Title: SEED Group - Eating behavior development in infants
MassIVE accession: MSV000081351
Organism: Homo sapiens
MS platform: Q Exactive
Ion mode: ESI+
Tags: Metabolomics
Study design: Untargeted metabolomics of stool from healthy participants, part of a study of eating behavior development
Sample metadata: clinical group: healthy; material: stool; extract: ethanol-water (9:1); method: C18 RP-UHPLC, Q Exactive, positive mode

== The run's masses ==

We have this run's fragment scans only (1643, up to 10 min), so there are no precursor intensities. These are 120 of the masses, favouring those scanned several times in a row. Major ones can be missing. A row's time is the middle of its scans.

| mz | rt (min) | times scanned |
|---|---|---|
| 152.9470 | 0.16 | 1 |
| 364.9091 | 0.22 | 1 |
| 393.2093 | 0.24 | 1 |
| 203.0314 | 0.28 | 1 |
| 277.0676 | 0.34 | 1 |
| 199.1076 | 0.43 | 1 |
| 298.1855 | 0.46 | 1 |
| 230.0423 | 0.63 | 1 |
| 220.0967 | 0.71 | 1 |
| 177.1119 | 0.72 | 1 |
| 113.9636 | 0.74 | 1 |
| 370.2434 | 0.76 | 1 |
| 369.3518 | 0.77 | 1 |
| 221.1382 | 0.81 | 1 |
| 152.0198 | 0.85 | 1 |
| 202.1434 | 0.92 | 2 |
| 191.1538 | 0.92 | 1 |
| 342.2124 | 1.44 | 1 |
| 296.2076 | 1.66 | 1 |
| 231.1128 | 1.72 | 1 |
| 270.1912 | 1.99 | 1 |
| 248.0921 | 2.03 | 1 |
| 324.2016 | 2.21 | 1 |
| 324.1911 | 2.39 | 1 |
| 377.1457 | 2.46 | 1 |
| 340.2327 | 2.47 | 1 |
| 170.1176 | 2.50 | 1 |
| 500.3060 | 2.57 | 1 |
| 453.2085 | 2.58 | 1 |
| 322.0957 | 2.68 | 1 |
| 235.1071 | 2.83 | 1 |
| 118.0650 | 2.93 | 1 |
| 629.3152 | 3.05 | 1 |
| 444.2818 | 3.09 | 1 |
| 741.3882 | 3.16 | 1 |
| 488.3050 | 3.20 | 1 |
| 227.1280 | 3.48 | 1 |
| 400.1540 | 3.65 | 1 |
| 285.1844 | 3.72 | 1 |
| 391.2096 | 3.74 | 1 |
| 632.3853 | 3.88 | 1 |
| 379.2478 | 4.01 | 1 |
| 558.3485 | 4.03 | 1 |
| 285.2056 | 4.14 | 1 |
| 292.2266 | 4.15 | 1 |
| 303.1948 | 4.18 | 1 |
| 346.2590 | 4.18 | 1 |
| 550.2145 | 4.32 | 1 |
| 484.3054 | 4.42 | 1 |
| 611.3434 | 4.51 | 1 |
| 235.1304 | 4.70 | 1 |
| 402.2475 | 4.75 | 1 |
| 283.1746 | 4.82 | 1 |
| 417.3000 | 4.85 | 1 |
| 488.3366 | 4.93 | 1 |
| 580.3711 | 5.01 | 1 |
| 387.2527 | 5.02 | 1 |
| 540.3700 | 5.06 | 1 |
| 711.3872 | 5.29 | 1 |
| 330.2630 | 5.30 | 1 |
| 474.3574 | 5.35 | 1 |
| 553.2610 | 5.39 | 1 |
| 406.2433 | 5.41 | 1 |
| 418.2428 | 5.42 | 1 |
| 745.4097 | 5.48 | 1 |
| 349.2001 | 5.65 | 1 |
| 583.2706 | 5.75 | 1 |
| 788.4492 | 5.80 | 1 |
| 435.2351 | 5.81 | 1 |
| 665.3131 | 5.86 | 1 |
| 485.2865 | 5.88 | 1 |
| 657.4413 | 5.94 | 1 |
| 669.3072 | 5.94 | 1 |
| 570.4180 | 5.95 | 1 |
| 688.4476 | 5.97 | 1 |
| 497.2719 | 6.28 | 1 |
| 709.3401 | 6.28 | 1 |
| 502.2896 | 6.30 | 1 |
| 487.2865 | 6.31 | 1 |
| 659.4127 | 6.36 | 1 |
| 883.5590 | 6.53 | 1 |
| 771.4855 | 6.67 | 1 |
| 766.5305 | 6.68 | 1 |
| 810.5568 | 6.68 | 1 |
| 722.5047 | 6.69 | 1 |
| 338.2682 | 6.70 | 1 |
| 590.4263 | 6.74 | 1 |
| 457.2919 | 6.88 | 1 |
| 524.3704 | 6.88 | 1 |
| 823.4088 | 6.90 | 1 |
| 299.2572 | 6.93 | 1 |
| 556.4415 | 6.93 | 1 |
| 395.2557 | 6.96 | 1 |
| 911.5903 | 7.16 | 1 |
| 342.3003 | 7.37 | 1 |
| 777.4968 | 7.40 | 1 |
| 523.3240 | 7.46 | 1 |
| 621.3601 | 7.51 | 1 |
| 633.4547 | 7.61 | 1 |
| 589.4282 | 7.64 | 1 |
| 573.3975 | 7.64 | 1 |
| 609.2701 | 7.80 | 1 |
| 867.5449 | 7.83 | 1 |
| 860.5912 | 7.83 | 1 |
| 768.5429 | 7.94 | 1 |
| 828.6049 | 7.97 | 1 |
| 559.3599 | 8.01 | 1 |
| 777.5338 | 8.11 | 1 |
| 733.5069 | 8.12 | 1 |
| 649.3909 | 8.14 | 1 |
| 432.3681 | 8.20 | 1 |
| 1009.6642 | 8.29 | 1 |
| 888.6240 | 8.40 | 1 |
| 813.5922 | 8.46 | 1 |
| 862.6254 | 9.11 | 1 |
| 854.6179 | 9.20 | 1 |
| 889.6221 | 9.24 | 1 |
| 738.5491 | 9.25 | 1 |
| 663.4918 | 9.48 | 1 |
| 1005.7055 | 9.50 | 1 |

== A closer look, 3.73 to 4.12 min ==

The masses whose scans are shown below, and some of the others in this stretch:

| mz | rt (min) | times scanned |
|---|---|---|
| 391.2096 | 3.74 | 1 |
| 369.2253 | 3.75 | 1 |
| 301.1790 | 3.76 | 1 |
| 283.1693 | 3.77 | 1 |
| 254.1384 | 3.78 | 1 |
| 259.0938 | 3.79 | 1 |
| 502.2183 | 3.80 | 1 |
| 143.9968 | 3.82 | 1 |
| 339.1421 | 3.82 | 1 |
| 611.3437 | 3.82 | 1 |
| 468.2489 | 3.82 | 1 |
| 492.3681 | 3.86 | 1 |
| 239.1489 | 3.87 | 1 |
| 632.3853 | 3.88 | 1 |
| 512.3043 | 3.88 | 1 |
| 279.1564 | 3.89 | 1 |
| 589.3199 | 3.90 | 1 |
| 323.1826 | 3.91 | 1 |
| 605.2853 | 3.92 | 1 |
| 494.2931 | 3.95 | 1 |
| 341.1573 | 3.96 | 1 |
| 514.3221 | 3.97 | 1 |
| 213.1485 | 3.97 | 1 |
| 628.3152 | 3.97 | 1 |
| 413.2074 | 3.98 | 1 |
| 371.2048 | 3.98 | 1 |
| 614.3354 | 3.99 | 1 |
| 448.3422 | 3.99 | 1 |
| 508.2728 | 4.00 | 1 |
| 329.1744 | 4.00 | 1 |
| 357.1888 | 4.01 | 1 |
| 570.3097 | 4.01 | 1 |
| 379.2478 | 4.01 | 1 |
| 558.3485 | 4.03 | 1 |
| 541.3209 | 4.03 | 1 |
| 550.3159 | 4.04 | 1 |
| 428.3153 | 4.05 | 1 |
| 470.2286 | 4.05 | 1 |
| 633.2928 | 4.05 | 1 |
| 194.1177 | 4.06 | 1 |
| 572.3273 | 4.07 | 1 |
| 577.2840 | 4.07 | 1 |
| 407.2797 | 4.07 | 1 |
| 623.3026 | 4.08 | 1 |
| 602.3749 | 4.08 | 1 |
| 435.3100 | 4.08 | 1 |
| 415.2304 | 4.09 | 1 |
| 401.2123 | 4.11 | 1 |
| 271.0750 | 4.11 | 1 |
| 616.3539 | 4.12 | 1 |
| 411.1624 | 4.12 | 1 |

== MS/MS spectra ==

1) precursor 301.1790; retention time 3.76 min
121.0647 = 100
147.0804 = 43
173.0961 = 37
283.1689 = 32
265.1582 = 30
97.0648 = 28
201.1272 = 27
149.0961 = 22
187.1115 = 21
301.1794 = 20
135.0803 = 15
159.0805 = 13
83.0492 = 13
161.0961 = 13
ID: C19H25O3+; most likely C19H24O3 as [M+H]+. No structure assigned. (p = 0.98).
Assigned peaks: m/z 83.0492 C5H7O+; m/z 97.0648 C6H9O+; m/z 121.0647 C8H9O+; m/z 135.0803 C9H11O+; m/z 147.0804 C10H11O+; m/z 149.0961 C10H13O+; m/z 159.0805 C11H11O+; m/z 161.0961 C11H13O+; m/z 173.0961 C12H13O+; m/z 187.1115 C13H15O+; m/z 201.1272 C14H17O+; m/z 265.1582 C19H21O+; m/z 283.1689 C19H23O2+; m/z 301.1794 precursor
Candidates for C19H24O3 [M+H]+, with the chance of each: CC12C=CC(=O)C=C1CCC1C2C(O)CC2(C)C(=O)CCC12 (0.15); CC12C=CC(=O)CC1=CC(O)C1C2CCC2(C)C(=O)CCC12 (0.04); CC12C=CC(=O)C=C1CCC1C2CC(O)C2(C)C(=O)CCC12 (0.03); 14-Hydroxyandrosta-1,4-diene-3,17-dione, CC12C=CC(=O)C=C1CCC1C2CCC2(C)C(=O)CCC12O (0.03); none of these (0.75)

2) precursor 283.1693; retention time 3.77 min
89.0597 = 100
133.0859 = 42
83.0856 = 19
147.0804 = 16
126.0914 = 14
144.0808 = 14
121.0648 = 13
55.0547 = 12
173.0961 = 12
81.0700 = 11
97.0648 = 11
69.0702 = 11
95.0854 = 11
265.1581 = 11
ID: Elutes with scan 1, and the two masses fit one molecule, C19H24O3, as [M+H]+ there and [M+H-H2O]+ here. The ion is then C19H23O2+.
Assigned peaks: m/z 55.0547 C4H7+; m/z 69.0702 C5H9+; m/z 81.0700 C6H9+; m/z 83.0856 C6H11+; m/z 95.0854 C7H11+; m/z 97.0648 C6H9O+; m/z 121.0648 C8H9O+; m/z 147.0804 C10H11O+; m/z 173.0961 C12H13O+; m/z 265.1581 C19H21O+

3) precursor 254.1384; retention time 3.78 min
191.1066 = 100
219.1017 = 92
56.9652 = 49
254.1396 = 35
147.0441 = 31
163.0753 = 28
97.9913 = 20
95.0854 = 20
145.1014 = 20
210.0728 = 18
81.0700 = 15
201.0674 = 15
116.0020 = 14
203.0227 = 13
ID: C13H20NO4+; most likely C13H16O4 as [M+NH4]+. No structure assigned. (p = 0.97).
Assigned peaks: m/z 81.0700 C6H9+; m/z 95.0854 C7H11+; m/z 145.1014 C11H13+; m/z 163.0753 C10H11O2+; m/z 191.1066 C12H15O2+; m/z 219.1017 C13H15O3+; m/z 254.1396 precursor
Candidates for C13H16O4 [M+NH4]+, with the chance of each: Ibuprofen carboxy acid, CC(Cc1ccc(C(C)C(=O)O)cc1)C(=O)O (0.14); none of these (0.86)

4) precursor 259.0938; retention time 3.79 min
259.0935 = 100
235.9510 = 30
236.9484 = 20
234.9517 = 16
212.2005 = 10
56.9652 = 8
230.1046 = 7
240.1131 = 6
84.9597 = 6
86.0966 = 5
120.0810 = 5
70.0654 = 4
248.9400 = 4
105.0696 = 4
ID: Appears at about the same time as scan 3, and together they fit one molecule, C13H16O4, as [M+NH4]+ there and [M+Na]+ here. From this scan alone: Small ions: 120.0810 C8H10N+, 105.0696 C8H9+, 86.0966 C5H12N+, 70.0654 C4H8N+.

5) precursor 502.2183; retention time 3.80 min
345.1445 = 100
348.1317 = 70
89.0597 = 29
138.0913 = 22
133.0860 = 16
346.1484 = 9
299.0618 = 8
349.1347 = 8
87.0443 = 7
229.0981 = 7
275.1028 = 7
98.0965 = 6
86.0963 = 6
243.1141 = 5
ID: Small ions: 98.0965 C6H12N+, 89.0597 C4H9O2+, 87.0443 C4H7O2+, 86.0963 C5H12N+. Tentative formulas, best first: C23H37NO9P+, score 0.11.

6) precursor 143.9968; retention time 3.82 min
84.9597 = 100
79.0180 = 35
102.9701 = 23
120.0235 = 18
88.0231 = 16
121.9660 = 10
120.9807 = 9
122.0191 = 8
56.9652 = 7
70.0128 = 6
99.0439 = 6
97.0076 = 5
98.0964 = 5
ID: Likely inorganic or metal-containing ion. This scan alone may not settle the call. (p = 0.78)

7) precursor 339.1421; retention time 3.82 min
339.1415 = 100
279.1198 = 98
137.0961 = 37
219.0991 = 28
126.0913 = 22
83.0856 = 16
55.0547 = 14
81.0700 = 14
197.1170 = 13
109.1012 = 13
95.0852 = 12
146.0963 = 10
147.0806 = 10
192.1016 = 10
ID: C15H24NaO7+; most likely C15H24O7 as [M+Na]+. No structure assigned. This scan alone may not settle the call. (p = 0.86).
Assigned peaks: m/z 55.0547 C4H7+; m/z 81.0700 C6H9+; m/z 83.0856 C6H11+; m/z 95.0852 C7H11+; m/z 109.1012 C8H13+; m/z 137.0961 C9H13O+; m/z 147.0806 C10H11O+; m/z 197.1170 C11H17O3+; m/z 219.0991 C11H16NaO3+; m/z 279.1198 C13H20NaO5+; m/z 339.1415 precursor

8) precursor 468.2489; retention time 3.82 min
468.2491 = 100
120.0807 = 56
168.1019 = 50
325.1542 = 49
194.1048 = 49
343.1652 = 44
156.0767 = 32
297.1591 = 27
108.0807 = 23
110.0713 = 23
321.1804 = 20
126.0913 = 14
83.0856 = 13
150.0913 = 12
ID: Tentative composition C26H34N3O5+. (p = 0.77).
Assigned peaks: m/z 83.0856 C6H11+; m/z 108.0807 C7H10N+; m/z 110.0713 C5H8N3+; m/z 120.0807 C8H10N+; m/z 126.0913 C7H12NO+; m/z 150.0913 C9H12NO+; m/z 156.0767 C6H10N3O2+; m/z 168.1019 C9H14NO2+; m/z 194.1048 C10H14N2O2+•; m/z 297.1591 C18H21N2O2+; m/z 321.1804 C17H25N2O4+; m/z 325.1542 C19H21N2O3+; m/z 343.1652 C19H23N2O4+; m/z 468.2491 precursor

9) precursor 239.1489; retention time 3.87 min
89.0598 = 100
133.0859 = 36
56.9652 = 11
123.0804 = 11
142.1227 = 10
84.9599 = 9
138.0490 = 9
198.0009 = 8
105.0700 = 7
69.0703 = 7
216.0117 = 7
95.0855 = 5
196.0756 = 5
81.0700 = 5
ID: [M+H]+ of C10H22O6; a weak lead is pentaethylene glycol, OCCOCCOCCOCCOCCO or something close to it. This scan alone may not settle the call. (p = 0.54).
Assigned peaks: m/z 69.0703 C5H9+; m/z 81.0700 C6H9+; m/z 89.0598 C4H9O2+; m/z 95.0855 C7H11+; m/z 105.0700 C8H9+; m/z 123.0804 C8H11O+
Candidates for C10H22O6 [M+H]+, with the chance of each: pentaethylene glycol, OCCOCCOCCOCCOCCO (0.39); none of these (0.61)

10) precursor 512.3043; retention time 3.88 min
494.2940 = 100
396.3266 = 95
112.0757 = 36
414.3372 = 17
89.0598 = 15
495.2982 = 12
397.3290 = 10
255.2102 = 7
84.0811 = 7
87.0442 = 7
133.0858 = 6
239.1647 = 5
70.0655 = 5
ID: C27H46NO6S+; most likely C27H45NO6S as [M+H]+. No structure assigned. (p = 0.79).
Assigned peaks: m/z 70.0655 C4H8N+; m/z 84.0811 C5H10N+; m/z 87.0442 C4H7O2+; m/z 112.0757 C6H10NO+; m/z 239.1647 C14H23O3+; m/z 255.2102 C19H27+; m/z 414.3372 C27H44NO2+; m/z 494.2940 C27H44NO5S+
Candidates for C27H45NO6S [M+H]+, with the chance of each: CC1CNC2C(C)C3C(CC4C5CCC6CC(OS(=O)(=O)O)CCC6(C)C5CCC43C)OC2(O)C1 (in silico) (0.15); none of these (0.85)

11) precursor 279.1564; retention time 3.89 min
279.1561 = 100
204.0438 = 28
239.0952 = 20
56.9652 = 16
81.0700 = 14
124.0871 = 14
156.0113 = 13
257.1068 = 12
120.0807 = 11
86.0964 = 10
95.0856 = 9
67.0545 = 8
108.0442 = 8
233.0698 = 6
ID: Small ions: 120.0807 C8H10N+, 95.0856 C7H11+, 86.0964 C5H12N+, 81.0700 C6H9+, 67.0545 C5H7+.

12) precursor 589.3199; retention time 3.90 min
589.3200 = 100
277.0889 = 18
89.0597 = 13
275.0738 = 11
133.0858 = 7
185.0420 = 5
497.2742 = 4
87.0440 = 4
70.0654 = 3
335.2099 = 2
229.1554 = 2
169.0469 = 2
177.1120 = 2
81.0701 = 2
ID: Small ions: 89.0597 C4H9O2+, 87.0440 C4H7O2+, 81.0701 C6H9+, 70.0654 C4H8N+.

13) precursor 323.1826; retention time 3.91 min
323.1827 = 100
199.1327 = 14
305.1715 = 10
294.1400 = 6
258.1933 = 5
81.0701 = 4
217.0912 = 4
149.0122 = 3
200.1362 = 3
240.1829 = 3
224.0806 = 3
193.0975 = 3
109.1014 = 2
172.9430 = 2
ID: Mass differences fit H2O to 305.1715. Small ions: 109.1014 C8H13+, 81.0701 C6H9+.

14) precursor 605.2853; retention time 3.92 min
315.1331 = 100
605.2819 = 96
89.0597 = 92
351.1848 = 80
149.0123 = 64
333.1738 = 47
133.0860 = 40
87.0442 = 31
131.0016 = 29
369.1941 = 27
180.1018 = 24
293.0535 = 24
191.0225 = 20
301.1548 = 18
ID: Small ions: 89.0597 C4H9O2+, 87.0442 C4H7O2+.

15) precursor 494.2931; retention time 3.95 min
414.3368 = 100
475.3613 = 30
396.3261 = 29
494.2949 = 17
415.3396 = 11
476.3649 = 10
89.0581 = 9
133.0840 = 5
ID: Elutes with scan 10, and the two masses fit one molecule, C27H45NO6S, as [M+H]+ there and [M+H-H2O]+ here. The ion is then C27H44NO5S+.
Assigned peaks: m/z 396.3261 C27H42NO+; m/z 414.3368 C27H44NO2+; m/z 494.2949 precursor

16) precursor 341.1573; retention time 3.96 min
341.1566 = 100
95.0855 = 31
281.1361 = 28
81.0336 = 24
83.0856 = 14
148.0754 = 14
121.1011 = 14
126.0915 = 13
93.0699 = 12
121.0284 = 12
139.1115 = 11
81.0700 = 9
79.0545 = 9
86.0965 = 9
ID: Mass differences fit C2H4O2 to 281.1361. Small ions: 126.0915 C7H12NO+, 121.1011 C9H13+, 95.0855 C7H11+, 93.0699 C7H9+, 86.0965 C5H12N+, 83.0856 C6H11+, 81.0700 C6H9+, 81.0336 C5H5O+, 79.0545 C6H7+.

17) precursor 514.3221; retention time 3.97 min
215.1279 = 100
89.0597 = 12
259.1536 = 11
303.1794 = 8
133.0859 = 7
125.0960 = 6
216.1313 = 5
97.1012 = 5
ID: C23H48NO11+; most likely C23H44O11 as [M+NH4]+. No structure assigned. (p = 0.88).
Assigned peaks: m/z 89.0597 C4H9O2+; m/z 97.1012 C7H13+; m/z 125.0960 C8H13O+; m/z 215.1279 C11H19O4+; m/z 259.1536 C13H23O5+
Candidates for C23H44O11 [M+NH4]+, with the chance of each: O=C(O)CCCCCCCC(=O)OCCOCCOCCOCCOCCOCCOCCO (in silico) (0.15); O=C(CCCCCCCC(=O)OCCOCCOCCOCCO)OCCOCCOCCO (in silico) (0.07); none of these (0.78)

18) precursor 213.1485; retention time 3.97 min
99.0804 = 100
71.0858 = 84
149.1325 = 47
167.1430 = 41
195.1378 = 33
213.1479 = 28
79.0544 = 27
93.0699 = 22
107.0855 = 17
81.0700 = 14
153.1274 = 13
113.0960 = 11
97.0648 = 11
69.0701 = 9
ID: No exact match. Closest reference: FA 18:1;O2 ([M+H-H2O]+ 297.2424), shifted by -84.0939 (-C6H12). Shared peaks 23, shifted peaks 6. Ion formula C12H21O3+. The formula is firmer than the structure.
Assigned peaks: m/z 69.0701 C5H9+; m/z 71.0858 C5H11+; m/z 79.0544 C6H7+; m/z 81.0700 C6H9+; m/z 93.0699 C7H9+; m/z 97.0648 C6H9O+; m/z 99.0804 C6H11O+; m/z 107.0855 C8H11+; m/z 113.0960 C7H13O+; m/z 149.1325 C11H17+; m/z 153.1274 C10H17O+; m/z 167.1430 C11H19O+; m/z 195.1378 C12H19O2+; m/z 213.1479 precursor

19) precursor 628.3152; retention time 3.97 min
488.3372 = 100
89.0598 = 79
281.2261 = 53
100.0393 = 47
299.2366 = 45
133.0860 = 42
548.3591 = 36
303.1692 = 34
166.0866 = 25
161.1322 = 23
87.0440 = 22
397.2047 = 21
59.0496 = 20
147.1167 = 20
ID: Mass differences fit SO3 to 548.3591. Small ions: 161.1322 C12H17+, 147.1167 C11H15+, 100.0393 C4H6NO2+, 89.0598 C4H9O2+, 87.0440 C4H7O2+, 59.0496 C3H7O+. Tentative formulas, best first: C31H52NO8P2+, score 0.09.

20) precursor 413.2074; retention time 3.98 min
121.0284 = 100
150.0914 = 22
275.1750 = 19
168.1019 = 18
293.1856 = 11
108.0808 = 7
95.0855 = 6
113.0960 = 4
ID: Composition C23H29N2O5+; not identified further. (p = 0.97).
Assigned peaks: m/z 95.0855 C7H11+; m/z 108.0808 C7H10N+; m/z 113.0960 C7H13O+; m/z 121.0284 C7H5O2+; m/z 150.0914 C9H12NO+; m/z 168.1019 C9H14NO2+; m/z 275.1750 C16H23N2O2+; m/z 293.1856 C16H25N2O3+

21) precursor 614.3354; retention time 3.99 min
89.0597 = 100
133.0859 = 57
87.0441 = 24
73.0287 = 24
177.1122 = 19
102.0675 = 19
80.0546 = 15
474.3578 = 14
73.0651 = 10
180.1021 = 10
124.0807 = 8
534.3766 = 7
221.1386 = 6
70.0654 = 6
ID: Small ions: 89.0597 C4H9O2+, 87.0441 C4H7O2+, 73.0651 C4H9O+, 73.0287 C3H5O2+, 70.0654 C4H8N+.

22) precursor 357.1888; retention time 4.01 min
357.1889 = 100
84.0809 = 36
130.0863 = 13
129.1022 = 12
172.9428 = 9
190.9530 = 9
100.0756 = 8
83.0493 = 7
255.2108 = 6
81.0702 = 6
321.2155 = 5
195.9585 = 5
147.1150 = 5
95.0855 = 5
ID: Small ions: 95.0855 C7H11+, 84.0809 C5H10N+, 83.0493 C5H7O+, 81.0702 C6H9+.

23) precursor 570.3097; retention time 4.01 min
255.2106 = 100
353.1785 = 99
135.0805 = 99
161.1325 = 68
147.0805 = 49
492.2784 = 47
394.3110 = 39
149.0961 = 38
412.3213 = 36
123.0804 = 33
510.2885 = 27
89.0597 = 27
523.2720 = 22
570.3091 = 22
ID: C29H48NO8S+; most likely C29H47NO8S as [M+H]+. No structure assigned. (p = 0.90). Likely class: Steroids and steroid derivatives.
Assigned peaks: m/z 123.0804 C8H11O+; m/z 135.0805 C9H11O+; m/z 147.0805 C10H11O+; m/z 149.0961 C10H13O+; m/z 161.1325 C12H17+; m/z 255.2106 C19H27+; m/z 353.1785 C19H29O4S+; m/z 394.3110 C27H40NO+; m/z 412.3213 C27H42NO2+; m/z 492.2784 C27H42NO5S+; m/z 510.2885 C27H44NO6S+; m/z 523.2720 C28H43O7S+; m/z 570.3091 precursor

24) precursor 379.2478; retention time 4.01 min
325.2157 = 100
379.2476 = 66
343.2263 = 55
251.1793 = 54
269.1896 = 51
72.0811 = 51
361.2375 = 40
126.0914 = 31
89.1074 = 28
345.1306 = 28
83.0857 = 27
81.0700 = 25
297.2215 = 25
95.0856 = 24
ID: Mass differences fit H2O to 361.2375, 2 H2O to 343.2263, 3 H2O to 325.2157. Small ions: 95.0856 C7H11+, 89.1074 C4H13N2+, 83.0857 C6H11+, 81.0700 C6H9+, 72.0811 C4H10N+.

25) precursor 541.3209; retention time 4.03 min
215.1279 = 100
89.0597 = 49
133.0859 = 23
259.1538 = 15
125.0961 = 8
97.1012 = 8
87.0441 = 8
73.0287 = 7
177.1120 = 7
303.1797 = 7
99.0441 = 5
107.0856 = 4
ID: C25H49O12+; most likely C25H48O12 as [M+H]+. No structure assigned. (p = 0.95).
Assigned peaks: m/z 73.0287 C3H5O2+; m/z 87.0441 C4H7O2+; m/z 89.0597 C4H9O2+; m/z 97.1012 C7H13+; m/z 99.0441 C5H7O2+; m/z 107.0856 C8H11+; m/z 125.0961 C8H13O+; m/z 177.1120 C8H17O4+; m/z 215.1279 C11H19O4+; m/z 259.1538 C13H23O5+; m/z 303.1797 C15H27O6+
Candidates for C25H48O12 [M+H]+, with the chance of each: O=C(CCCCCCCC(=O)OCCOCCOCCOCCO)OCCOCCOCCOCCO (in silico) (0.09); O=C(O)CCCCCCCC(=O)OCCOCCOCCOCCOCCOCCOCCOCCO (in silico) (0.07); none of these (0.84)

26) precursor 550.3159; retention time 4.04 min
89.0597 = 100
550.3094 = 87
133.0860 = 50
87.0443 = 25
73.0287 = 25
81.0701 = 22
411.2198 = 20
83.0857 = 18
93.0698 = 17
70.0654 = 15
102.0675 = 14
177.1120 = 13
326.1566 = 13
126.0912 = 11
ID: Small ions: 93.0698 C7H9+, 89.0597 C4H9O2+, 87.0443 C4H7O2+, 83.0857 C6H11+, 81.0701 C6H9+, 73.0287 C3H5O2+, 70.0654 C4H8N+.

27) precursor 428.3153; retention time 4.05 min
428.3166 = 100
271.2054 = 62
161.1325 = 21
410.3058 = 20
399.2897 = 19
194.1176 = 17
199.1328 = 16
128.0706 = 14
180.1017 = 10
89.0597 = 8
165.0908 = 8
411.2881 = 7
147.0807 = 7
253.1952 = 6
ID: Composition C27H42NO3+; not identified further. (p = 0.97).
Assigned peaks: m/z 128.0706 C6H10NO2+; m/z 147.0807 C10H11O+; m/z 161.1325 C12H17+; m/z 165.0908 C10H13O2+; m/z 180.1017 C10H14NO2+; m/z 194.1176 C11H16NO2+; m/z 199.1328 C11H19O3+; m/z 253.1952 C19H25+; m/z 271.2054 C19H27O+; m/z 399.2897 C26H39O3+; m/z 410.3058 C27H40NO2+; m/z 411.2881 C27H39O3+; m/z 428.3166 precursor

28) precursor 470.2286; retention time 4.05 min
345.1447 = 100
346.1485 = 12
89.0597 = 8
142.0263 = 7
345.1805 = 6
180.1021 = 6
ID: Small ions: 89.0597 C4H9O2+. Tentative formulas, best first: C25H32N3O6+, score 0.35.

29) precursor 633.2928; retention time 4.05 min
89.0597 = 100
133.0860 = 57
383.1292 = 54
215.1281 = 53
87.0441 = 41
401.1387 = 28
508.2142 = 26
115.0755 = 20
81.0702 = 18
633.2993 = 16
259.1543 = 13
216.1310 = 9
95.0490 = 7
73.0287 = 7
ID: Small ions: 115.0755 C6H11O2+, 89.0597 C4H9O2+, 87.0441 C4H7O2+, 81.0702 C6H9+, 73.0287 C3H5O2+.

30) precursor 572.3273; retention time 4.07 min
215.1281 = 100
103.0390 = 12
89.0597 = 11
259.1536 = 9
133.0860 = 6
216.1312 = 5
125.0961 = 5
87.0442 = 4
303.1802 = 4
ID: C25H50NO13+; most likely C25H46O13 as [M+NH4]+. No structure assigned. (p = 0.97).
Assigned peaks: m/z 87.0442 C4H7O2+; m/z 89.0597 C4H9O2+; m/z 103.0390 C4H7O3+; m/z 125.0961 C8H13O+; m/z 215.1281 C11H19O4+; m/z 259.1536 C13H23O5+; m/z 303.1802 C15H27O6+
Candidates for C25H46O13 [M+NH4]+, with the chance of each: O=C(O)CCCCCCCC(=O)OCCOCCOCCOCCOCCOCCOCCOCC(=O)O (in silico) (0.09); O=COCOCCOCCOCCOCCOCCOCCOCCOC(=O)CCCCCCCC(=O)O (in silico) (0.03); none of these (0.88)

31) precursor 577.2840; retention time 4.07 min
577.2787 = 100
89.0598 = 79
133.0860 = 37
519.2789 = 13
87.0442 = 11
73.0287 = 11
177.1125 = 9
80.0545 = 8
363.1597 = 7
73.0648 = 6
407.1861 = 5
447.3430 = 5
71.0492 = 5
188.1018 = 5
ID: Comes out with scan 30, and together they fit one molecule, C25H46O13, as [M+NH4]+ there and [M+Na]+ here. Going by this scan only: Small ions: 89.0598 C4H9O2+, 87.0442 C4H7O2+, 73.0287 C3H5O2+.

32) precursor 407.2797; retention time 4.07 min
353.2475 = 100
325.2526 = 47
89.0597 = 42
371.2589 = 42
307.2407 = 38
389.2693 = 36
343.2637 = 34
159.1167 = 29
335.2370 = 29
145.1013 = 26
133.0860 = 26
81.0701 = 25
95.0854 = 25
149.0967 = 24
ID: Mass differences fit H2O to 389.2693, 2 H2O to 371.2589, 3 H2O to 353.2475, CH2O2 + H2O to 343.2637. Small ions: 159.1167 C12H15+, 149.0967 C10H13O+, 145.1013 C11H13+, 95.0854 C7H11+, 89.0597 C4H9O2+, 81.0701 C6H9+.

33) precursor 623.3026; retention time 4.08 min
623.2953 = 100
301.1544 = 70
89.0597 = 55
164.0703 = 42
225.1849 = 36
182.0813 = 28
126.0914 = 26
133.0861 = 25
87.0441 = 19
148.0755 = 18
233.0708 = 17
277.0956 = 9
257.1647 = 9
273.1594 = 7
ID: Small ions: 89.0597 C4H9O2+, 87.0441 C4H7O2+.

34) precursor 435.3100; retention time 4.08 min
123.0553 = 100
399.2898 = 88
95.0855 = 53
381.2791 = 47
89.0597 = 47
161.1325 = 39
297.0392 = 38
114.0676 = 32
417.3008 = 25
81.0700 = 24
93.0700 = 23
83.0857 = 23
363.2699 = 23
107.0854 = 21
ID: Mass differences fit H2O to 417.3008, 2 H2O to 399.2898, 3 H2O to 381.2791. Small ions: 161.1325 C12H17+, 107.0854 C8H11+, 95.0855 C7H11+, 93.0700 C7H9+, 89.0597 C4H9O2+, 83.0857 C6H11+, 81.0700 C6H9+.

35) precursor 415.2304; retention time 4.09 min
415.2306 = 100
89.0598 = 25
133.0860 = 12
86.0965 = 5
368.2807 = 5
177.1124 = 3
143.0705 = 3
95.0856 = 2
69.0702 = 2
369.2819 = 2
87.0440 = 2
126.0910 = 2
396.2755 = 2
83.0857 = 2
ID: Small ions: 143.0705 C7H11O3+, 95.0856 C7H11+, 89.0598 C4H9O2+, 87.0440 C4H7O2+, 86.0965 C5H12N+, 83.0857 C6H11+, 69.0702 C5H9+.

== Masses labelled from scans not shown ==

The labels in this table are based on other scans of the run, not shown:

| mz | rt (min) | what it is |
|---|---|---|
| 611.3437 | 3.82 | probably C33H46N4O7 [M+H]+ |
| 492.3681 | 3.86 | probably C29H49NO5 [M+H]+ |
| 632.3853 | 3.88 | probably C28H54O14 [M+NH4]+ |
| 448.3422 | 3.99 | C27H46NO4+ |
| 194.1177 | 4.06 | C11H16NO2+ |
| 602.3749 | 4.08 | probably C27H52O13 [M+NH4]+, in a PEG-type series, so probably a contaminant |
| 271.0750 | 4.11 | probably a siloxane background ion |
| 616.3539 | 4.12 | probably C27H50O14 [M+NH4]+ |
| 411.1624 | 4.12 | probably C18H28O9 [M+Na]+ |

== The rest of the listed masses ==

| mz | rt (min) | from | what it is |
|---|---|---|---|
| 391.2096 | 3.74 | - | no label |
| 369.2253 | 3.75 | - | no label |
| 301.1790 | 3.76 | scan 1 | probably C19H24O3 [M+H]+ |
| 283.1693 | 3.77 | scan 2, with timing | probably [M+H-H2O]+ of the molecule that gives 301.1790 (C19H24O3) |
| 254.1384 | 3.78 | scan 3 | probably C13H16O4 [M+NH4]+ |
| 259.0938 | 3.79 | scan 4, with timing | probably [M+Na]+ of the molecule that gives 254.1384 (C13H16O4) |
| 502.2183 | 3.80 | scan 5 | no label |
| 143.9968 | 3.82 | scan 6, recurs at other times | probably an inorganic or metal-containing ion (perhaps background, or a peak's tail) |
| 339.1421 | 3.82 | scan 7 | probably C15H24O7 [M+Na]+ |
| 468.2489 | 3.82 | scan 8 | tentatively C26H34N3O5+ |
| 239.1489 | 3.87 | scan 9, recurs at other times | tentatively pentaethylene glycol or an isomer, C10H22O6 [M+H]+, usually a lab contaminant (perhaps background, or a peak's tail) |
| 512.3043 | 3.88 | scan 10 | probably C27H45NO6S [M+H]+ |
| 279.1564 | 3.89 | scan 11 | no label |
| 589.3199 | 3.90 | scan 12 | no label |
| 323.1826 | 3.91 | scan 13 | no label |
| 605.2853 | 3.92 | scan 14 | no label |
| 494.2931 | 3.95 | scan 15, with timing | probably [M+H-H2O]+ of the molecule that gives 512.3043 (C27H45NO6S) |
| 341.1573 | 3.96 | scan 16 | no label |
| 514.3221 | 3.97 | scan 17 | probably C23H44O11 [M+NH4]+, in a PEG-type series, so probably a contaminant |
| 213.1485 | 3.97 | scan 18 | C12H21O3+ |
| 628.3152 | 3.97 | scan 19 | no label |
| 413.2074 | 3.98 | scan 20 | C23H29N2O5+ |
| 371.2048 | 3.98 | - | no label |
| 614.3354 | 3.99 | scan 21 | no label |
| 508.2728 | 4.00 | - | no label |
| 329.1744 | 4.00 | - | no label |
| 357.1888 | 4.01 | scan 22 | no label |
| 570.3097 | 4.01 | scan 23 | probably C29H47NO8S [M+H]+ |
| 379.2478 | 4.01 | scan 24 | no label |
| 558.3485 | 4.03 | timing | probably [M+NH4]+ of the molecule that gives 541.3209 (C25H48O12) |
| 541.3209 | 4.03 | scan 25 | probably C25H48O12 [M+H]+ |
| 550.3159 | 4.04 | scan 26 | no label |
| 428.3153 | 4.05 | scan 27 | C27H42NO3+ |
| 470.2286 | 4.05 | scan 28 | no label |
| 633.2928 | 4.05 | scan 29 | no label |
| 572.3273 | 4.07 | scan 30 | probably C25H46O13 [M+NH4]+ |
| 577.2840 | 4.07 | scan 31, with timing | probably [M+Na]+ of the molecule that gives 572.3273 (C25H46O13) |
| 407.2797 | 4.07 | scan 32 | no label |
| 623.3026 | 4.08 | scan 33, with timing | probably [M+K]+ of the molecule that gives 602.3749 (C27H52O13), in a PEG-type series, so probably a contaminant |
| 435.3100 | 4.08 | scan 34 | no label |
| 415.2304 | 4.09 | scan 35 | no label |
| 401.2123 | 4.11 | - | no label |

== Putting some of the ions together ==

- At 3.76 min, 2 masses probably come from one molecule, C19H24O3: 301.1790 [M+H]+ and 283.1693 [M+H-H2O]+.
- At 3.78 min, 2 masses probably come from one molecule, C13H16O4: 254.1384 [M+NH4]+ and 259.0938 [M+Na]+.
- At 3.88 min, 2 masses probably come from one molecule, C27H45NO6S: 512.3043 [M+H]+ and 494.2931 [M+H-H2O]+.
- At 4.03 min, 2 masses probably come from one molecule, C25H48O12: 541.3209 [M+H]+ and 558.3485 [M+NH4]+.
- At 4.07 min, 2 masses probably come from one molecule, C25H46O13: 572.3273 [M+NH4]+ and 577.2840 [M+Na]+.
- At 4.08 min, 2 masses probably come from one molecule, C27H52O13, in a PEG-type series, so probably a contaminant: 602.3749 [M+NH4]+ and 623.3026 [M+K]+.